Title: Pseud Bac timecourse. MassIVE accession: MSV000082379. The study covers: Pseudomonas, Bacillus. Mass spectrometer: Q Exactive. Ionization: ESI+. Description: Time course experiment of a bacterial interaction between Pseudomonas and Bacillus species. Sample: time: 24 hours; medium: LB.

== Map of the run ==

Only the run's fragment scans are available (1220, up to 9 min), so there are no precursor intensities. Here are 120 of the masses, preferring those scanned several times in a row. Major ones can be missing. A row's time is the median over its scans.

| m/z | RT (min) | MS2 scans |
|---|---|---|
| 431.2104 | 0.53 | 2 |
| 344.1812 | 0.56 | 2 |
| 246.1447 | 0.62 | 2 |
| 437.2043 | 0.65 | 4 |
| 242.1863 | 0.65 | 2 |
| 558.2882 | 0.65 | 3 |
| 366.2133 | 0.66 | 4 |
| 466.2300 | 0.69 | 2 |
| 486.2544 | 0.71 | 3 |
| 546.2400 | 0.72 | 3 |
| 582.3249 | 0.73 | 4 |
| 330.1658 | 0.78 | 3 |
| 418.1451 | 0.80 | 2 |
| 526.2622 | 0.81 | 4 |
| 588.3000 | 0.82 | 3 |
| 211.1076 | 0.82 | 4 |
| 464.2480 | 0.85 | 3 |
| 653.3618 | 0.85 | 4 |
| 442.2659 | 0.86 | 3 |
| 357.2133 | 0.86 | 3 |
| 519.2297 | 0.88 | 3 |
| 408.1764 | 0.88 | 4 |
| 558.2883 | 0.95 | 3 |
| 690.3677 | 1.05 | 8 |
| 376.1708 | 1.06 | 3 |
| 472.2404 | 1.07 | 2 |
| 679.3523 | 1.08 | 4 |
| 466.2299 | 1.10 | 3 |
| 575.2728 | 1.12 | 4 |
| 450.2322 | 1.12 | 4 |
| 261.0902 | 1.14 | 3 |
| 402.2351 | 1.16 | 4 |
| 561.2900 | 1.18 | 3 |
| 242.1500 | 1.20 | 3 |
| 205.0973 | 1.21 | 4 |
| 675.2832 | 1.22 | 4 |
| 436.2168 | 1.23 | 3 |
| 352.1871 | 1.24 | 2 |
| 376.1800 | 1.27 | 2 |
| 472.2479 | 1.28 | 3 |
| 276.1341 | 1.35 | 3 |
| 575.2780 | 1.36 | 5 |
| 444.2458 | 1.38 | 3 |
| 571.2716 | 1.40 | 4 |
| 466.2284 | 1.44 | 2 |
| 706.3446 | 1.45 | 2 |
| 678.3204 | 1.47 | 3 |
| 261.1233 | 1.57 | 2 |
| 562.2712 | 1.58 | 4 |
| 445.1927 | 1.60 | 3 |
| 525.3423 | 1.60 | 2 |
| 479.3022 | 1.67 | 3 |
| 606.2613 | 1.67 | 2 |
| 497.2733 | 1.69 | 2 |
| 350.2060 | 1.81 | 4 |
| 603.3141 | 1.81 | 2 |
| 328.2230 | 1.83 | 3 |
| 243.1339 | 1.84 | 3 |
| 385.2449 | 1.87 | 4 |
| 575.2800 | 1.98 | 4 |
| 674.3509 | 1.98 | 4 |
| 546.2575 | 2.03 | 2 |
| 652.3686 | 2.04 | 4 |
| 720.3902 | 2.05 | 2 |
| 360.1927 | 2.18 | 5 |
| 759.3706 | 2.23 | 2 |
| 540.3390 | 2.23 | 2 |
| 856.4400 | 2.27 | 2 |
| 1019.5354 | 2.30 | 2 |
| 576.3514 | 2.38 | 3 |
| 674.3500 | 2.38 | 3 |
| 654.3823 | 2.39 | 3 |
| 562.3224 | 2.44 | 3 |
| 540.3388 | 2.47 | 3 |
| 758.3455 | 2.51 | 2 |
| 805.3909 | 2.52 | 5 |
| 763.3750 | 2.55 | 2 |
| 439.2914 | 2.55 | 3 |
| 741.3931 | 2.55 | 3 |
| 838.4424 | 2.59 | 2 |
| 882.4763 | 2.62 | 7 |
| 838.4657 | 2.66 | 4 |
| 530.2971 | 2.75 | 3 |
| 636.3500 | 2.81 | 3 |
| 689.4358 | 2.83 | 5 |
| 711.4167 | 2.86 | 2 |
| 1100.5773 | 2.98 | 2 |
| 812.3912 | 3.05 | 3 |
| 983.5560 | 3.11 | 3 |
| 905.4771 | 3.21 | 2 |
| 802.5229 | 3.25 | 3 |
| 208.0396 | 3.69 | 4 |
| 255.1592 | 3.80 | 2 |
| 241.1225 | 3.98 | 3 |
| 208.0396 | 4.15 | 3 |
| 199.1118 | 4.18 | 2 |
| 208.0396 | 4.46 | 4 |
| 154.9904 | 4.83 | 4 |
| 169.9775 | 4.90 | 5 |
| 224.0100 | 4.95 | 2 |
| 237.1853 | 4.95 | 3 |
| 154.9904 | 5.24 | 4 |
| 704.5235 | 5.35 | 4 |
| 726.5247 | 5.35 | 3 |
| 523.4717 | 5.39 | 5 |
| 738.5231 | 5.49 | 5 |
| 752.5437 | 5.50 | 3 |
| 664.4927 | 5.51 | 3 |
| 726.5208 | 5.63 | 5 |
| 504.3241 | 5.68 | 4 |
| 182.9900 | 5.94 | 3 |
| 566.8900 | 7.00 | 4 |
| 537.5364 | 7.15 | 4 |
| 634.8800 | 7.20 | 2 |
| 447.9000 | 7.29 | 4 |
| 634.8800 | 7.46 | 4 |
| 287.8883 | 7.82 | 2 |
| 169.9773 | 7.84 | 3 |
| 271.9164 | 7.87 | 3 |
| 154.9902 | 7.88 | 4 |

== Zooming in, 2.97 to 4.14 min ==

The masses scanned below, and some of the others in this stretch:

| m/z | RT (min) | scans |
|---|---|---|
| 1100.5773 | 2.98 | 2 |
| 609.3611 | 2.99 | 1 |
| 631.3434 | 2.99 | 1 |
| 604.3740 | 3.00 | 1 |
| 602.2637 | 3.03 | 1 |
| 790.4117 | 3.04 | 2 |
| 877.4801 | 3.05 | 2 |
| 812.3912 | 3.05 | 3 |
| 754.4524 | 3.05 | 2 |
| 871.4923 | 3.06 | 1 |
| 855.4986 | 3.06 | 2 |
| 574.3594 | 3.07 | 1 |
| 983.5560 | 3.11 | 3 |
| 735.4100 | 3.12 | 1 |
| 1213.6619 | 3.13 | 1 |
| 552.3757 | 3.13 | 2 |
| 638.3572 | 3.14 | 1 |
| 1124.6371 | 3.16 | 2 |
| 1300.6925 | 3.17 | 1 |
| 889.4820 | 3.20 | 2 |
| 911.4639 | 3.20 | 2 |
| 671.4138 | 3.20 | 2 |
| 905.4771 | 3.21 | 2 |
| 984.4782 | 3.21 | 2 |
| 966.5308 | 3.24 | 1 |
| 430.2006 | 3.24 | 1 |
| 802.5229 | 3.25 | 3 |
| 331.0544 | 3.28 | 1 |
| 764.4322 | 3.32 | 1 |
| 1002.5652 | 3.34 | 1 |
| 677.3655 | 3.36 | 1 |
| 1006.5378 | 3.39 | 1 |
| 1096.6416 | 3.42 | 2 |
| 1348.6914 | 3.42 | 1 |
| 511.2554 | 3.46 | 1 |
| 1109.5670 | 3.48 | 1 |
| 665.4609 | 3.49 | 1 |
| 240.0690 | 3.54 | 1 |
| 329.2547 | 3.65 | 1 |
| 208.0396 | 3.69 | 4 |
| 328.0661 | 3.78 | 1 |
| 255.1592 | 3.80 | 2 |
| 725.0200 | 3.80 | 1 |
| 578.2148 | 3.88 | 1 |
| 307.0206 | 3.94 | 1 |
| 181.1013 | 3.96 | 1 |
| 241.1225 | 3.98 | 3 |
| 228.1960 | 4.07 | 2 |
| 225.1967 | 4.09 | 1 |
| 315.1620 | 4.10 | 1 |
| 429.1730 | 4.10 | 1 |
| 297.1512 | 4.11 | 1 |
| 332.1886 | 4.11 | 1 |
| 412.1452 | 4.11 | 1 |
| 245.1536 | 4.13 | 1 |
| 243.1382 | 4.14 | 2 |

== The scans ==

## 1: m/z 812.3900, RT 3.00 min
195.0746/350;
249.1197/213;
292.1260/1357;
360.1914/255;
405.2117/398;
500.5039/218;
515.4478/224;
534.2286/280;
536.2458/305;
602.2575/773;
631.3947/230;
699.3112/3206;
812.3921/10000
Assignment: Tentatively CCC(C)C(NC(=O)C1CCCN1C(=O)CNC(=O)C1CCCN1C(=O)C(Cc1ccccc1)NC(=O)C1CCCN1C(=O)C(N)Cc1ccc(O)cc1)C(=O)O or a related isomer (C41H55N7O9, [M+Na]+).
Peak formulas, by exact mass: 195.0746 C7H12N2NaO3+; 249.1197 C8H17N4O5+; 812.3921 C41H55N7NaO9+ precursor

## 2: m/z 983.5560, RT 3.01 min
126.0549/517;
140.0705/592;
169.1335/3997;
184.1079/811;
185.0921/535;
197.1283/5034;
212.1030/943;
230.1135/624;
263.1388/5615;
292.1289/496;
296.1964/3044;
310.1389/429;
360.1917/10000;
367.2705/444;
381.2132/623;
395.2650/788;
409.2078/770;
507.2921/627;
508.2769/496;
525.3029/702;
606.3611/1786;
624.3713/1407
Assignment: C48H75N10O12+; most likely C48H74N10O12 as [M+H]+. No structure assigned. Likely class: Polypeptides.
Peak formulas, by exact mass: 126.0549 C6H8NO2+; 140.0705 C7H10NO2+; 169.1335 C9H17N2O+; 184.1079 C8H14N3O2+; 185.0921 C8H13N2O3+; 197.1283 C10H17N2O2+; 212.1030 C9H14N3O3+; 230.1135 C9H16N3O4+; 263.1388 C14H19N2O3+; 292.1289 C14H18N3O4+; 296.1964 C15H26N3O3+; 310.1389 C14H20N3O5+

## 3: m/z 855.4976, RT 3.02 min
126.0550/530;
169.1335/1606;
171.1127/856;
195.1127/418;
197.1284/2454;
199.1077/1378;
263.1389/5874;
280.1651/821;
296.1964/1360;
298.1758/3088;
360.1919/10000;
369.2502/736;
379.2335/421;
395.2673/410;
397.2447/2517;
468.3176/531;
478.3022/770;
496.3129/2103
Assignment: Tentatively CC(C)C(NC(=O)C(NC(=O)C1CCCN1C(=O)C(N)C(C)O)C(C)C)C(=O)NC(C(=O)N1CCCC1C(=O)N1CCCC1C(=O)NC(Cc1ccccc1)C(=O)O)C(C)C or a related isomer (C43H66N8O10, [M+H]+). Likely class: Polypeptides.
Peak formulas, by exact mass: 126.0550 C6H8NO2+; 169.1335 C9H17N2O+; 171.1127 C8H15N2O2+; 195.1127 C10H15N2O2+; 197.1284 C10H17N2O2+; 199.1077 C9H15N2O3+; 263.1389 C14H19N2O3+; 280.1651 C14H22N3O3+; 296.1964 C15H26N3O3+; 298.1758 C14H24N3O4+

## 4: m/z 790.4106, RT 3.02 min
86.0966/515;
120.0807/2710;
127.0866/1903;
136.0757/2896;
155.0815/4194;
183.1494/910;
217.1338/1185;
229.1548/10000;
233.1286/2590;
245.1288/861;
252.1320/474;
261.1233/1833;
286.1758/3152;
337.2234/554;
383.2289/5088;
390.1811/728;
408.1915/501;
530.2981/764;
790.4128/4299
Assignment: Elutes with scan 1, and the two masses fit one molecule, C41H55N7O9, as [M+Na]+ there and [M+H]+ here. Likely CCC(C)C(NC(=O)C1CCCN1C(=O)CNC(=O)C1CCCN1C(=O)C(Cc1ccccc1)NC(=O)C1CCCN1C(=O)C(N)Cc1ccc(O)cc1)C(=O)O or a close isomer (C41H55N7O9, [M+H]+).
Peak formulas, by exact mass: 86.0966 C5H12N+; 120.0807 C8H10N+; 127.0866 C6H11N2O+; 136.0757 C8H10NO+; 155.0815 C7H11N2O2+; 183.1494 C10H19N2O+; 217.1338 C13H17N2O+; 229.1548 C11H21N2O3+; 233.1286 C13H17N2O2+; 245.1288 C14H17N2O2+; 261.1233 C14H17N2O3+; 286.1758 C13H24N3O4+; 390.1811 C23H24N3O3+; 530.2981 C27H40N5O6+; 790.4128 C41H56N7O9+ precursor

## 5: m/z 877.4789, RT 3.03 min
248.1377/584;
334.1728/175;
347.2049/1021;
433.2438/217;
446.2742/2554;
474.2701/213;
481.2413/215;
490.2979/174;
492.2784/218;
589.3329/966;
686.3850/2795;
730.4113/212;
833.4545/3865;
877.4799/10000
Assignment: Elutes with scan 3, and together they fit one molecule, C43H66N8O10, as [M+H]+ there and [M+Na]+ here. So this ion is probably C43H66N8NaO10+.
Peak formulas, by exact mass: 248.1377 C11H19N3NaO2+; 877.4799 C43H66N8NaO10+ precursor
Ranked candidates for C43H66N8O10 [M+Na]+: 0.48 CC(C)C(NC(=O)C(NC(=O)C1CCCN1C(=O)C(N)C(C)O)C(C)C)C(=O)NC(C(=O)N1CCCC1C(=O)N1CCCC1C(=O)NC(Cc1ccccc1)C(=O)O)C(C)C; 0.52 none of these

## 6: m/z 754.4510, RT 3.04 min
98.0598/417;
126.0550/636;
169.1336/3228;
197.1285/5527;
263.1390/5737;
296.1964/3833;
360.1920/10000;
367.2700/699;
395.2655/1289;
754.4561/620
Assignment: Tentative composition C39H60N7O8+.
Peak formulas, by exact mass: 98.0598 C5H8NO+; 126.0550 C6H8NO2+; 169.1336 C9H17N2O+; 197.1285 C10H17N2O2+; 263.1390 C14H19N2O3+; 296.1964 C15H26N3O3+; 754.4561 C39H60N7O8+ precursor
Ranked candidates for C39H59N7O8 [M+H]+: 0.07 CC(C)C(NC(=O)C1CCCN1)C(=O)NC(C(=O)NC(C(=O)N1CCCC1C(=O)N1CCCC1C(=O)NC(Cc1ccccc1)C(=O)O)C(C)C)C(C)C (in silico); 0.03 CC(C)C(N)C(=O)N1CCCC1C(=O)NC(C(=O)NC(C(=O)N1CCCC1C(=O)N1CCCC1C(=O)NC(Cc1ccccc1)C(=O)O)C(C)C)C(C)C (in silico); 0.90 none of these

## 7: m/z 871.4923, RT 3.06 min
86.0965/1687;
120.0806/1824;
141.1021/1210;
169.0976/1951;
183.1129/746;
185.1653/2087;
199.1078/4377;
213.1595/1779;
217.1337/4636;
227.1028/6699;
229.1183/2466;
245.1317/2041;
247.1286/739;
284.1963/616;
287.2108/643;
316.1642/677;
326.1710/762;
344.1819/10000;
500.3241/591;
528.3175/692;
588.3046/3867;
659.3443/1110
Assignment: C43H67N8O11+; most likely C43H66N8O11 as [M+H]+. No structure assigned.
Peak formulas, by exact mass: 86.0965 C5H12N+; 120.0806 C8H10N+; 141.1021 C7H13N2O+; 169.0976 C8H13N2O2+; 183.1129 C9H15N2O2+; 185.1653 C10H21N2O+; 199.1078 C9H15N2O3+; 213.1595 C11H21N2O2+; 217.1337 C13H17N2O+; 227.1028 C10H15N2O4+; 229.1183 C10H17N2O4+; 247.1286 C10H19N2O5+; 284.1963 C14H26N3O3+; 659.3443 C36H51O11+

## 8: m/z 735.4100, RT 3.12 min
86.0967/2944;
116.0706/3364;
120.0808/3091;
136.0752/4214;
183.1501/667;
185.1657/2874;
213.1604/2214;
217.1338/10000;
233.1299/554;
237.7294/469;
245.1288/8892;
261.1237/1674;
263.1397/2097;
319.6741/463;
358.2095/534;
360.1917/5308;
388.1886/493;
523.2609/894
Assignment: Tentatively CC(C)CC(N)C(=O)NC(C(=O)NC(Cc1ccc(O)cc1)C(=O)N1CCCC1C(=O)NC(Cc1ccccc1)C(=O)N1CCCC1C(=O)O)C(C)C or a related isomer (C39H54N6O8, [M+H]+). Likely class: Polypeptides.
Peak formulas, by exact mass: 86.0967 C5H12N+; 116.0706 C5H10NO2+; 120.0808 C8H10N+; 136.0752 C8H10NO+; 183.1501 C10H19N2O+; 185.1657 C10H21N2O+; 213.1604 C11H21N2O2+; 217.1338 C13H17N2O+; 245.1288 C14H17N2O2+; 261.1237 C14H17N2O3+; 263.1397 C14H19N2O3+; 358.2095 C15H28N5O5+; 360.1917 C19H26N3O4+

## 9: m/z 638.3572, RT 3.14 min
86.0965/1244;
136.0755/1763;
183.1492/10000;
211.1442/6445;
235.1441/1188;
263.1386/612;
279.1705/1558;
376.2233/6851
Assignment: C34H48N5O7+; most likely C34H47N5O7 as [M+H]+. No structure assigned. Likely class: Carboxylic acids and derivatives.
Peak formulas, by exact mass: 86.0965 C5H12N+; 136.0755 C8H10NO+; 183.1492 C10H19N2O+; 211.1442 C11H19N2O2+; 235.1441 C13H19N2O2+; 263.1386 C14H19N2O3+; 279.1705 C15H23N2O3+; 376.2233 C20H30N3O4+
Ranked candidates for C34H47N5O7 [M+H]+: 0.08 CC(C)CC(NC(=O)C1CCCN1C(=O)C(NC(=O)C(N)Cc1ccc(O)cc1)C(C)C)C(=O)NC(Cc1ccccc1)C(=O)O (in silico); 0.05 CCC(C)C(NC(=O)C1CCCN1C(=O)C(NC(=O)C(N)Cc1ccc(O)cc1)C(C)C)C(=O)NC(Cc1ccccc1)C(=O)O (in silico); 0.87 none of these

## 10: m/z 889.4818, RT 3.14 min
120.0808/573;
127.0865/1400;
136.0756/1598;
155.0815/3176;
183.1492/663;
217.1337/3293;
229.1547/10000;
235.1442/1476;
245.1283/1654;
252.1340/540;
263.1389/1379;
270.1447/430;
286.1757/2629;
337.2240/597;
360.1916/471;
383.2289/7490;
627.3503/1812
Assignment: Tentatively CCC(C)C(NC(=O)C1CCCN1C(=O)CNC(=O)C1CCCN1C(=O)C(Cc1ccccc1)NC(=O)C1CCCN1C(=O)C(Cc1ccc(O)cc1)NC(=O)C(N)C(C)C)C(=O)O or a related isomer (C46H64N8O10, [M+H]+).
Peak formulas, by exact mass: 120.0808 C8H10N+; 127.0865 C6H11N2O+; 136.0756 C8H10NO+; 155.0815 C7H11N2O2+; 183.1492 C10H19N2O+; 217.1337 C13H17N2O+; 229.1547 C11H21N2O3+; 235.1442 C13H19N2O2+; 245.1283 C14H17N2O2+; 252.1340 C12H18N3O3+; 263.1389 C14H19N2O3+; 270.1447 C12H20N3O4+; 286.1757 C13H24N3O4+; 337.2240 C17H29N4O3+
Ranked candidates for C46H64N8O10 [M+H]+: 0.37 CCC(C)C(NC(=O)C1CCCN1C(=O)CNC(=O)C1CCCN1C(=O)C(Cc1ccccc1)NC(=O)C1CCCN1C(=O)C(Cc1ccc(O)cc1)NC(=O)C(N)C(C)C)C(=O)O; 0.03 CCC(C)C(NC(=O)C1CCCN1C(=O)CNC(=O)C1CCCN1C(=O)C(Cc1ccccc1)NC(=O)C1CCCN1C(=O)C(NC(=O)C(N)Cc1ccc(O)cc1)C(C)C)C(=O)O (in silico); 0.60 none of these

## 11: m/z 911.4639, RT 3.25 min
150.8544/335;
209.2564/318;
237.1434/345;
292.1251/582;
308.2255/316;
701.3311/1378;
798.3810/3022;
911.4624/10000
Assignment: Elutes with scan 10, and the two masses fit one molecule, C46H64N8O10, as [M+H]+ there and [M+Na]+ here. Tentatively CCC(C)C(NC(=O)C1CCCN1C(=O)CNC(=O)C1CCCN1C(=O)C(Cc1ccccc1)NC(=O)C1CCCN1C(=O)C(Cc1ccc(O)cc1)NC(=O)C(N)C(C)C)C(=O)O or a related isomer (C46H64N8O10, [M+Na]+). A better scan would help confirm this.
Peak formulas, by exact mass: 292.1251 C9H18N5O6+; 308.2255 C21H28N2+•; 911.4624 C46H64N8NaO10+ precursor

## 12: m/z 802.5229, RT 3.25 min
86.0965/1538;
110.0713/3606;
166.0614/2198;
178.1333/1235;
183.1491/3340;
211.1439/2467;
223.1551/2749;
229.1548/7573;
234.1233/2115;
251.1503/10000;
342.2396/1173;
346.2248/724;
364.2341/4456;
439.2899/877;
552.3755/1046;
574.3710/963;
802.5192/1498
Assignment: Tentatively CC(C)CC(N)C(=O)NC(Cc1cnc[nH]1)C(=O)NC(CC(C)C)C(=O)N1CCCC1C(=O)NC(CC(C)C)C(=O)N1CCCC1C(=O)NC(CC(C)C)C(=O)O or a related isomer (C40H67N9O8, [M+H]+). Likely class: Polypeptides.
Peak formulas, by exact mass: 86.0965 C5H12N+; 110.0713 C5H8N3+; 166.0614 C7H8N3O2+; 178.1333 C10H16N3+; 183.1491 C10H19N2O+; 211.1439 C11H19N2O2+; 229.1548 C11H21N2O3+; 234.1233 C12H16N3O2+; 346.2248 C18H28N5O2+; 574.3710 C29H48N7O5+; 802.5192 C40H68N9O8+ precursor

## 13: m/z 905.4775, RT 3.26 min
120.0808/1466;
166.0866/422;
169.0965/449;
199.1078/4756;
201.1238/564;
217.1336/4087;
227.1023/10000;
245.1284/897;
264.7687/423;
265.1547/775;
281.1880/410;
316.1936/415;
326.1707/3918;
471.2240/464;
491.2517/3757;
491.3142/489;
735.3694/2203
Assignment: Tentatively CC(NC(=O)C(N)C(C)C)C(=O)N1CCCC1C(=O)NC(Cc1ccccc1)C(=O)N1CCCC1C(=O)NC(CCC(=O)O)C(=O)NC(C(=O)NC(Cc1ccccc1)C(=O)O)C(C)C or a related isomer (C46H64N8O11, [M+H]+). Likely class: Carboxylic acids and derivatives.
Peak formulas, by exact mass: 120.0808 C8H10N+; 166.0866 C9H12NO2+; 169.0965 C8H13N2O2+; 199.1078 C9H15N2O3+; 201.1238 C9H17N2O3+; 217.1336 C13H17N2O+; 227.1023 C10H15N2O4+; 245.1284 C14H17N2O2+; 265.1547 C14H21N2O3+; 316.1936 C8H26N7O6+; 326.1707 C15H24N3O5+
Ranked candidates for C46H64N8O11 [M+H]+: 0.24 CC(NC(=O)C(N)C(C)C)C(=O)N1CCCC1C(=O)NC(Cc1ccccc1)C(=O)N1CCCC1C(=O)NC(CCC(=O)O)C(=O)NC(C(=O)NC(Cc1ccccc1)C(=O)O)C(C)C; 0.76 none of these

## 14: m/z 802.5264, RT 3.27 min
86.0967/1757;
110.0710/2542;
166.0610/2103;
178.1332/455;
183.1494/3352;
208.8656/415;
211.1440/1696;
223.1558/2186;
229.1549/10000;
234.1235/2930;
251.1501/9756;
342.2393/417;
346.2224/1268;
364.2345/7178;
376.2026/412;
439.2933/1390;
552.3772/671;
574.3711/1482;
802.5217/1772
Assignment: Small ions: 110.0710 C5H8N3+, 86.0967 C5H12N+. Formula: undetermined. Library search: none.

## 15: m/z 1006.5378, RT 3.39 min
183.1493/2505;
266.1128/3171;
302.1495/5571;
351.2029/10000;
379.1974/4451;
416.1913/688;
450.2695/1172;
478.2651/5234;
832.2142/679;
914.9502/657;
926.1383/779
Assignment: Tentative composition C49H77KN9O11+. This ion alone may not settle the call.
Peak formulas, by exact mass: 183.1493 C10H19N2O+

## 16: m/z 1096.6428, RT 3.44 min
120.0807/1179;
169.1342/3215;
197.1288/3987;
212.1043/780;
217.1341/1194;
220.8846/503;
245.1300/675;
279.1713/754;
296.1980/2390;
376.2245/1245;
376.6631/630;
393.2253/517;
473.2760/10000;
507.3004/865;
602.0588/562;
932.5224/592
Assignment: Small ions: 169.1342 C9H17N2O+, 120.0807 C8H10N+. Formula: undetermined. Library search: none.

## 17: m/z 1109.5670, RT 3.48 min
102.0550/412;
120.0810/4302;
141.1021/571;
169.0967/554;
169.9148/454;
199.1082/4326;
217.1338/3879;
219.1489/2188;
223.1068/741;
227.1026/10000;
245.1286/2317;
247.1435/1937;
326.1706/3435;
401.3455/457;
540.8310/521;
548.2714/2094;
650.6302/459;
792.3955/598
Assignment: C57H77N10O13+; most likely C57H76N10O13 as [M+H]+. No structure assigned. Likely class: Polypeptides.
Peak formulas, by exact mass: 102.0550 C4H8NO2+; 120.0810 C8H10N+; 141.1021 C7H13N2O+; 169.0967 C8H13N2O2+; 199.1082 C9H15N2O3+; 217.1338 C13H17N2O+; 219.1489 C13H19N2O+; 227.1026 C10H15N2O4+; 245.1286 C14H17N2O2+; 247.1435 C14H19N2O2+; 326.1706 C15H24N3O5+; 401.3455 C17H41N10O+
Ranked candidates for C57H76N10O13 [M+H]+: 0.22 CC(NC(=O)C(NC(=O)C(N)Cc1ccccc1)C(C)C)C(=O)N1CCCC1C(=O)NC(Cc1ccccc1)C(=O)N1CCCC1C(=O)NC(CCC(=O)O)C(=O)NC(C(=O)NC(Cc1ccccc1)C(=O)NCC(=O)O)C(C)C; 0.78 none of these

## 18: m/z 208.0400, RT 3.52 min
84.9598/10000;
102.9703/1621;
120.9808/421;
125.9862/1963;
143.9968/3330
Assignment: Likely calcium adduct ion: CaC7H10N3O2+.

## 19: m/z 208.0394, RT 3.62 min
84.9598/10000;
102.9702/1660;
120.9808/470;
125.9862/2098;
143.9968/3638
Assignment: Likely calcium adduct ion: CaC7H10N3O2+.

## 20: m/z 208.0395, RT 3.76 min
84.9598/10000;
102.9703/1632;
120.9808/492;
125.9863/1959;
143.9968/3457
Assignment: Likely calcium adduct ion: CaC7H10N3O2+.

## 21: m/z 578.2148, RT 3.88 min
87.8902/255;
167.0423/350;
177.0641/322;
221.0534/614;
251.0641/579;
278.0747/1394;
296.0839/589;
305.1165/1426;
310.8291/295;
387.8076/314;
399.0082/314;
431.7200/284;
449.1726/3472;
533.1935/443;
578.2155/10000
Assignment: Losses from the precursor: CH3NO to 533.1935, C5H7NO3 to 449.1726. Formula: undetermined. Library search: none.

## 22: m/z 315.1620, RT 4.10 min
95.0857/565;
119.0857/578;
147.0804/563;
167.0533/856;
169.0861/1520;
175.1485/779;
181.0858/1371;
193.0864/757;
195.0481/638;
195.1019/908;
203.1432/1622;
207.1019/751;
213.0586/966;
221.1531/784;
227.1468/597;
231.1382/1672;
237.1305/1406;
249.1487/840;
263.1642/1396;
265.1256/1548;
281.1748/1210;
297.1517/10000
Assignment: Losses from the precursor: H2O to 297.1517, H2S to 281.1748. Tentative formulas, best first: C16H27O4S+ 0.61. Assuming C16H27O4S+: fragments: 297.1517 C16H25O3S+, 281.1748 C16H25O4+, 265.1256 C15H21O2S+, 263.1642 C16H23O3+, 249.1487 C15H21O3+, 237.1305 C14H21OS+, 231.1382 C15H19O2+, 227.1468 C13H23OS+, 221.1531 C14H21O2+, 213.0586 C10H13O3S+, 207.1019 C12H15O3+, 203.1432 C14H19O+, 195.1019 C11H15O3+, 193.0864 C11H13O3+, 181.0858 C10H13O3+, 175.1485 C13H19+, 169.0861 C9H13O3+, 167.0533 C9H11OS+, 147.0804 C10H11O+, 119.0857 C9H11+, 95.0857 C7H11+. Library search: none.

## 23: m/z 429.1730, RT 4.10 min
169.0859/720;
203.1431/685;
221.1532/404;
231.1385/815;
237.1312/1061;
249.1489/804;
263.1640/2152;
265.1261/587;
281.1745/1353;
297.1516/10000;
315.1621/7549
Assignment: Tentative formulas, best first: C24H29O5S+ 0.37. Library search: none.

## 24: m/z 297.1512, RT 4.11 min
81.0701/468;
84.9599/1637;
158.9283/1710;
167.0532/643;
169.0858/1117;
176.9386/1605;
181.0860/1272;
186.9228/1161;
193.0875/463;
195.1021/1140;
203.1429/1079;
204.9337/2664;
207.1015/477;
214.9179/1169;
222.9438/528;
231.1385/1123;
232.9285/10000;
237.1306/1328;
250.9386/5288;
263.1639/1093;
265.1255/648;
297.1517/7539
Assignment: Losses from the precursor: H2S to 263.1639, C2H4O2 to 237.1306. Formula: undetermined. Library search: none.

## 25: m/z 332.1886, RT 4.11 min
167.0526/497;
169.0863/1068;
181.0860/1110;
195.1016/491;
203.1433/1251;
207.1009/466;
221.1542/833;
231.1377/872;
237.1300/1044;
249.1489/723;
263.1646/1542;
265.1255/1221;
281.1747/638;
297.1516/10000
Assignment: Tentative composition C16H30NO4S+.
Peak formulas, by exact mass: 167.0526 C9H11OS+; 169.0863 C9H13O3+ (C7H17NOS lost); 181.0860 C10H13O3+; 195.1016 C11H15O3+; 203.1433 C14H19O+; 221.1542 C14H21O2+; 231.1377 C15H19O2+; 237.1300 C14H21OS+; 249.1489 C15H21O3+; 263.1646 C16H23O3+; 265.1255 C15H21O2S+; 281.1747 C16H25O4+; 297.1516 C16H25O3S+ (H2O + NH3 lost)

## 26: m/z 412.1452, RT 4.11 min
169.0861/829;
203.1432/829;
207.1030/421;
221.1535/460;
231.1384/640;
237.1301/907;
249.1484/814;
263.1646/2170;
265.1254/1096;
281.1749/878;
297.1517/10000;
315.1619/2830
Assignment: Tentative formulas, best first: C19H27ClN3O3S+ 0.10. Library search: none.

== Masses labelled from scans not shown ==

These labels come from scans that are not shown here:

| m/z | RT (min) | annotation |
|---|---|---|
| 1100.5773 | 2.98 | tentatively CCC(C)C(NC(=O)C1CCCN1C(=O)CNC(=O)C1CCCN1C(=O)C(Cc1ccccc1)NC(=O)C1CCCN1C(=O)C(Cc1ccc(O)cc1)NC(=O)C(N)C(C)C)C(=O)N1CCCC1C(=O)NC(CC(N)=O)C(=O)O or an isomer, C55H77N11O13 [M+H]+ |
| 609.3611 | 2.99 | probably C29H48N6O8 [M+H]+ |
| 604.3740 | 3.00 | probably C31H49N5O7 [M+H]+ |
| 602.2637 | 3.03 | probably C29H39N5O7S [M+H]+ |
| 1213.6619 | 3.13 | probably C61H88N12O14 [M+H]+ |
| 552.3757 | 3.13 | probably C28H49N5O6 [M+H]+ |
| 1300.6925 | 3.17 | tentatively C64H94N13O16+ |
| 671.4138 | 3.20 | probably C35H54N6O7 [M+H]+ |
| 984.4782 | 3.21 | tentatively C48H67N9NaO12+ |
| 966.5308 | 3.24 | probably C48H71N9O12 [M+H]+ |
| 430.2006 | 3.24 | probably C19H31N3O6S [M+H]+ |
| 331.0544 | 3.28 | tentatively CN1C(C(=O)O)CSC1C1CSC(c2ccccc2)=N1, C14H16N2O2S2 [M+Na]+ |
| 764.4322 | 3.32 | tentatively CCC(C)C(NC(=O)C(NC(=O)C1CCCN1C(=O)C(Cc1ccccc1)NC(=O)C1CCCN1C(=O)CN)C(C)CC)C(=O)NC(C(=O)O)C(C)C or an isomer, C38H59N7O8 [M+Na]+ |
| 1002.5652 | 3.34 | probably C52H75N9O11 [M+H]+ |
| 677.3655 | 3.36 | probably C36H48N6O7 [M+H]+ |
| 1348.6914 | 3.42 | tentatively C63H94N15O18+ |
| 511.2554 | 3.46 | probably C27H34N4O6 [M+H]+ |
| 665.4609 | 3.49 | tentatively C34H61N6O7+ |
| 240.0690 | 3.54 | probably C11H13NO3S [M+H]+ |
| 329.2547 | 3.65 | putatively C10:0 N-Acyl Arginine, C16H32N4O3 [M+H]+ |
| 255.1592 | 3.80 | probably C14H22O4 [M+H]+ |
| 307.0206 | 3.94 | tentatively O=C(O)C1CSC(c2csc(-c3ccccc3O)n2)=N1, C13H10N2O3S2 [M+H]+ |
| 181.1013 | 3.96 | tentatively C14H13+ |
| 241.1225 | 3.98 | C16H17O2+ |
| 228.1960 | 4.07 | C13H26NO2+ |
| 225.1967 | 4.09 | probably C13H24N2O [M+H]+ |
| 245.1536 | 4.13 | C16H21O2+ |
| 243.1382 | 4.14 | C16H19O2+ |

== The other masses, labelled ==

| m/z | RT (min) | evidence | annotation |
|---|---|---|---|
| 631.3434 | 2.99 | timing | probably [M+Na]+ of the molecule that gives 609.3611 (C29H48N6O8) |
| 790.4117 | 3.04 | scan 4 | likely CCC(C)C(NC(=O)C1CCCN1C(=O)CNC(=O)C1CCCN1C(=O)C(Cc1ccccc1)NC(=O)C1CCCN1C(=O)C(N)Cc1ccc(O)cc1)C(=O)O or an isomer, C41H55N7O9 [M+H]+ |
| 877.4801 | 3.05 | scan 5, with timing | probably [M+Na]+ of the molecule that gives 855.4986 (C43H66N8O10) |
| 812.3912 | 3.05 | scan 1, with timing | probably [M+Na]+ of the molecule that gives 790.4117 (C41H55N7O9) |
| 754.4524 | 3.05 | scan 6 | tentatively C39H60N7O8+ |
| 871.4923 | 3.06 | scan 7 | probably C43H66N8O11 [M+H]+ |
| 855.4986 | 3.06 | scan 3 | tentatively CC(C)C(NC(=O)C(NC(=O)C1CCCN1C(=O)C(N)C(C)O)C(C)C)C(=O)NC(C(=O)N1CCCC1C(=O)N1CCCC1C(=O)NC(Cc1ccccc1)C(=O)O)C(C)C or an isomer, C43H66N8O10 [M+H]+ |
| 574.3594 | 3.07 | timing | probably [M+Na]+ of the molecule that gives 552.3757 (C28H49N5O6) |
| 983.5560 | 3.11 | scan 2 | probably C48H74N10O12 [M+H]+ |
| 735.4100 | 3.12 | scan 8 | tentatively CC(C)CC(N)C(=O)NC(C(=O)NC(Cc1ccc(O)cc1)C(=O)N1CCCC1C(=O)NC(Cc1ccccc1)C(=O)N1CCCC1C(=O)O)C(C)C or an isomer, C39H54N6O8 [M+H]+ |
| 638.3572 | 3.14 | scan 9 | probably C34H47N5O7 [M+H]+ |
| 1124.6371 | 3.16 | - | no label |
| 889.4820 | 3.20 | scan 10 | tentatively CCC(C)C(NC(=O)C1CCCN1C(=O)CNC(=O)C1CCCN1C(=O)C(Cc1ccccc1)NC(=O)C1CCCN1C(=O)C(Cc1ccc(O)cc1)NC(=O)C(N)C(C)C)C(=O)O or an isomer, C46H64N8O10 [M+H]+ |
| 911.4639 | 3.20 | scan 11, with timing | probably [M+Na]+ of the molecule that gives 889.4820 (C46H64N8O10) |
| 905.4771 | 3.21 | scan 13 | tentatively CC(NC(=O)C(N)C(C)C)C(=O)N1CCCC1C(=O)NC(Cc1ccccc1)C(=O)N1CCCC1C(=O)NC(CCC(=O)O)C(=O)NC(C(=O)NC(Cc1ccccc1)C(=O)O)C(C)C or an isomer, C46H64N8O11 [M+H]+ |
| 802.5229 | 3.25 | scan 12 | tentatively CC(C)CC(N)C(=O)NC(Cc1cnc[nH]1)C(=O)NC(CC(C)C)C(=O)N1CCCC1C(=O)NC(CC(C)C)C(=O)N1CCCC1C(=O)NC(CC(C)C)C(=O)O or an isomer, C40H67N9O8 [M+H]+ |
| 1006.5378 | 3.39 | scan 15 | tentatively C49H77KN9O11+ |
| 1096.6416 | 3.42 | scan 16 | no label |
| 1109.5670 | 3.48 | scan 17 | probably C57H76N10O13 [M+H]+ |
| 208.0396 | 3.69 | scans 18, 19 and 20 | probably a calcium adduct ion |
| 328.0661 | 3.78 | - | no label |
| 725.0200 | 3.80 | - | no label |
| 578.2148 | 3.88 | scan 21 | no label |
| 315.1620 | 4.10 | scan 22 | no label |
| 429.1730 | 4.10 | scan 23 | no label |
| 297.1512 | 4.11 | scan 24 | no label |
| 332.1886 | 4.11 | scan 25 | tentatively C16H30NO4S+ |
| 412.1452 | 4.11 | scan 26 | no label |

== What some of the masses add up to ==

- At 2.99 min, 2 masses probably come from one molecule, C29H48N6O8: 609.3611 [M+H]+ and 631.3434 [M+Na]+.
- At 3.04 min, 2 masses probably come from one molecule, likely CCC(C)C(NC(=O)C1CCCN1C(=O)CNC(=O)C1CCCN1C(=O)C(Cc1ccccc1)NC(=O)C1CCCN1C(=O)C(N)Cc1ccc(O)cc1)C(=O)O or an isomer (C41H55N7O9): 790.4117 [M+H]+ and 812.3912 [M+Na]+.
- At 3.06 min, 2 masses probably come from one molecule, tentatively CC(C)C(NC(=O)C(NC(=O)C1CCCN1C(=O)C(N)C(C)O)C(C)C)C(=O)NC(C(=O)N1CCCC1C(=O)N1CCCC1C(=O)NC(Cc1ccccc1)C(=O)O)C(C)C or an isomer (C43H66N8O10): 855.4986 [M+H]+ and 877.4801 [M+Na]+.
- At 3.13 min, 2 masses probably come from one molecule, C28H49N5O6: 552.3757 [M+H]+ and 574.3594 [M+Na]+.
- At 3.20 min, 2 masses probably come from one molecule, tentatively CCC(C)C(NC(=O)C1CCCN1C(=O)CNC(=O)C1CCCN1C(=O)C(Cc1ccccc1)NC(=O)C1CCCN1C(=O)C(Cc1ccc(O)cc1)NC(=O)C(N)C(C)C)C(=O)O or an isomer (C46H64N8O10): 889.4820 [M+H]+ and 911.4639 [M+Na]+.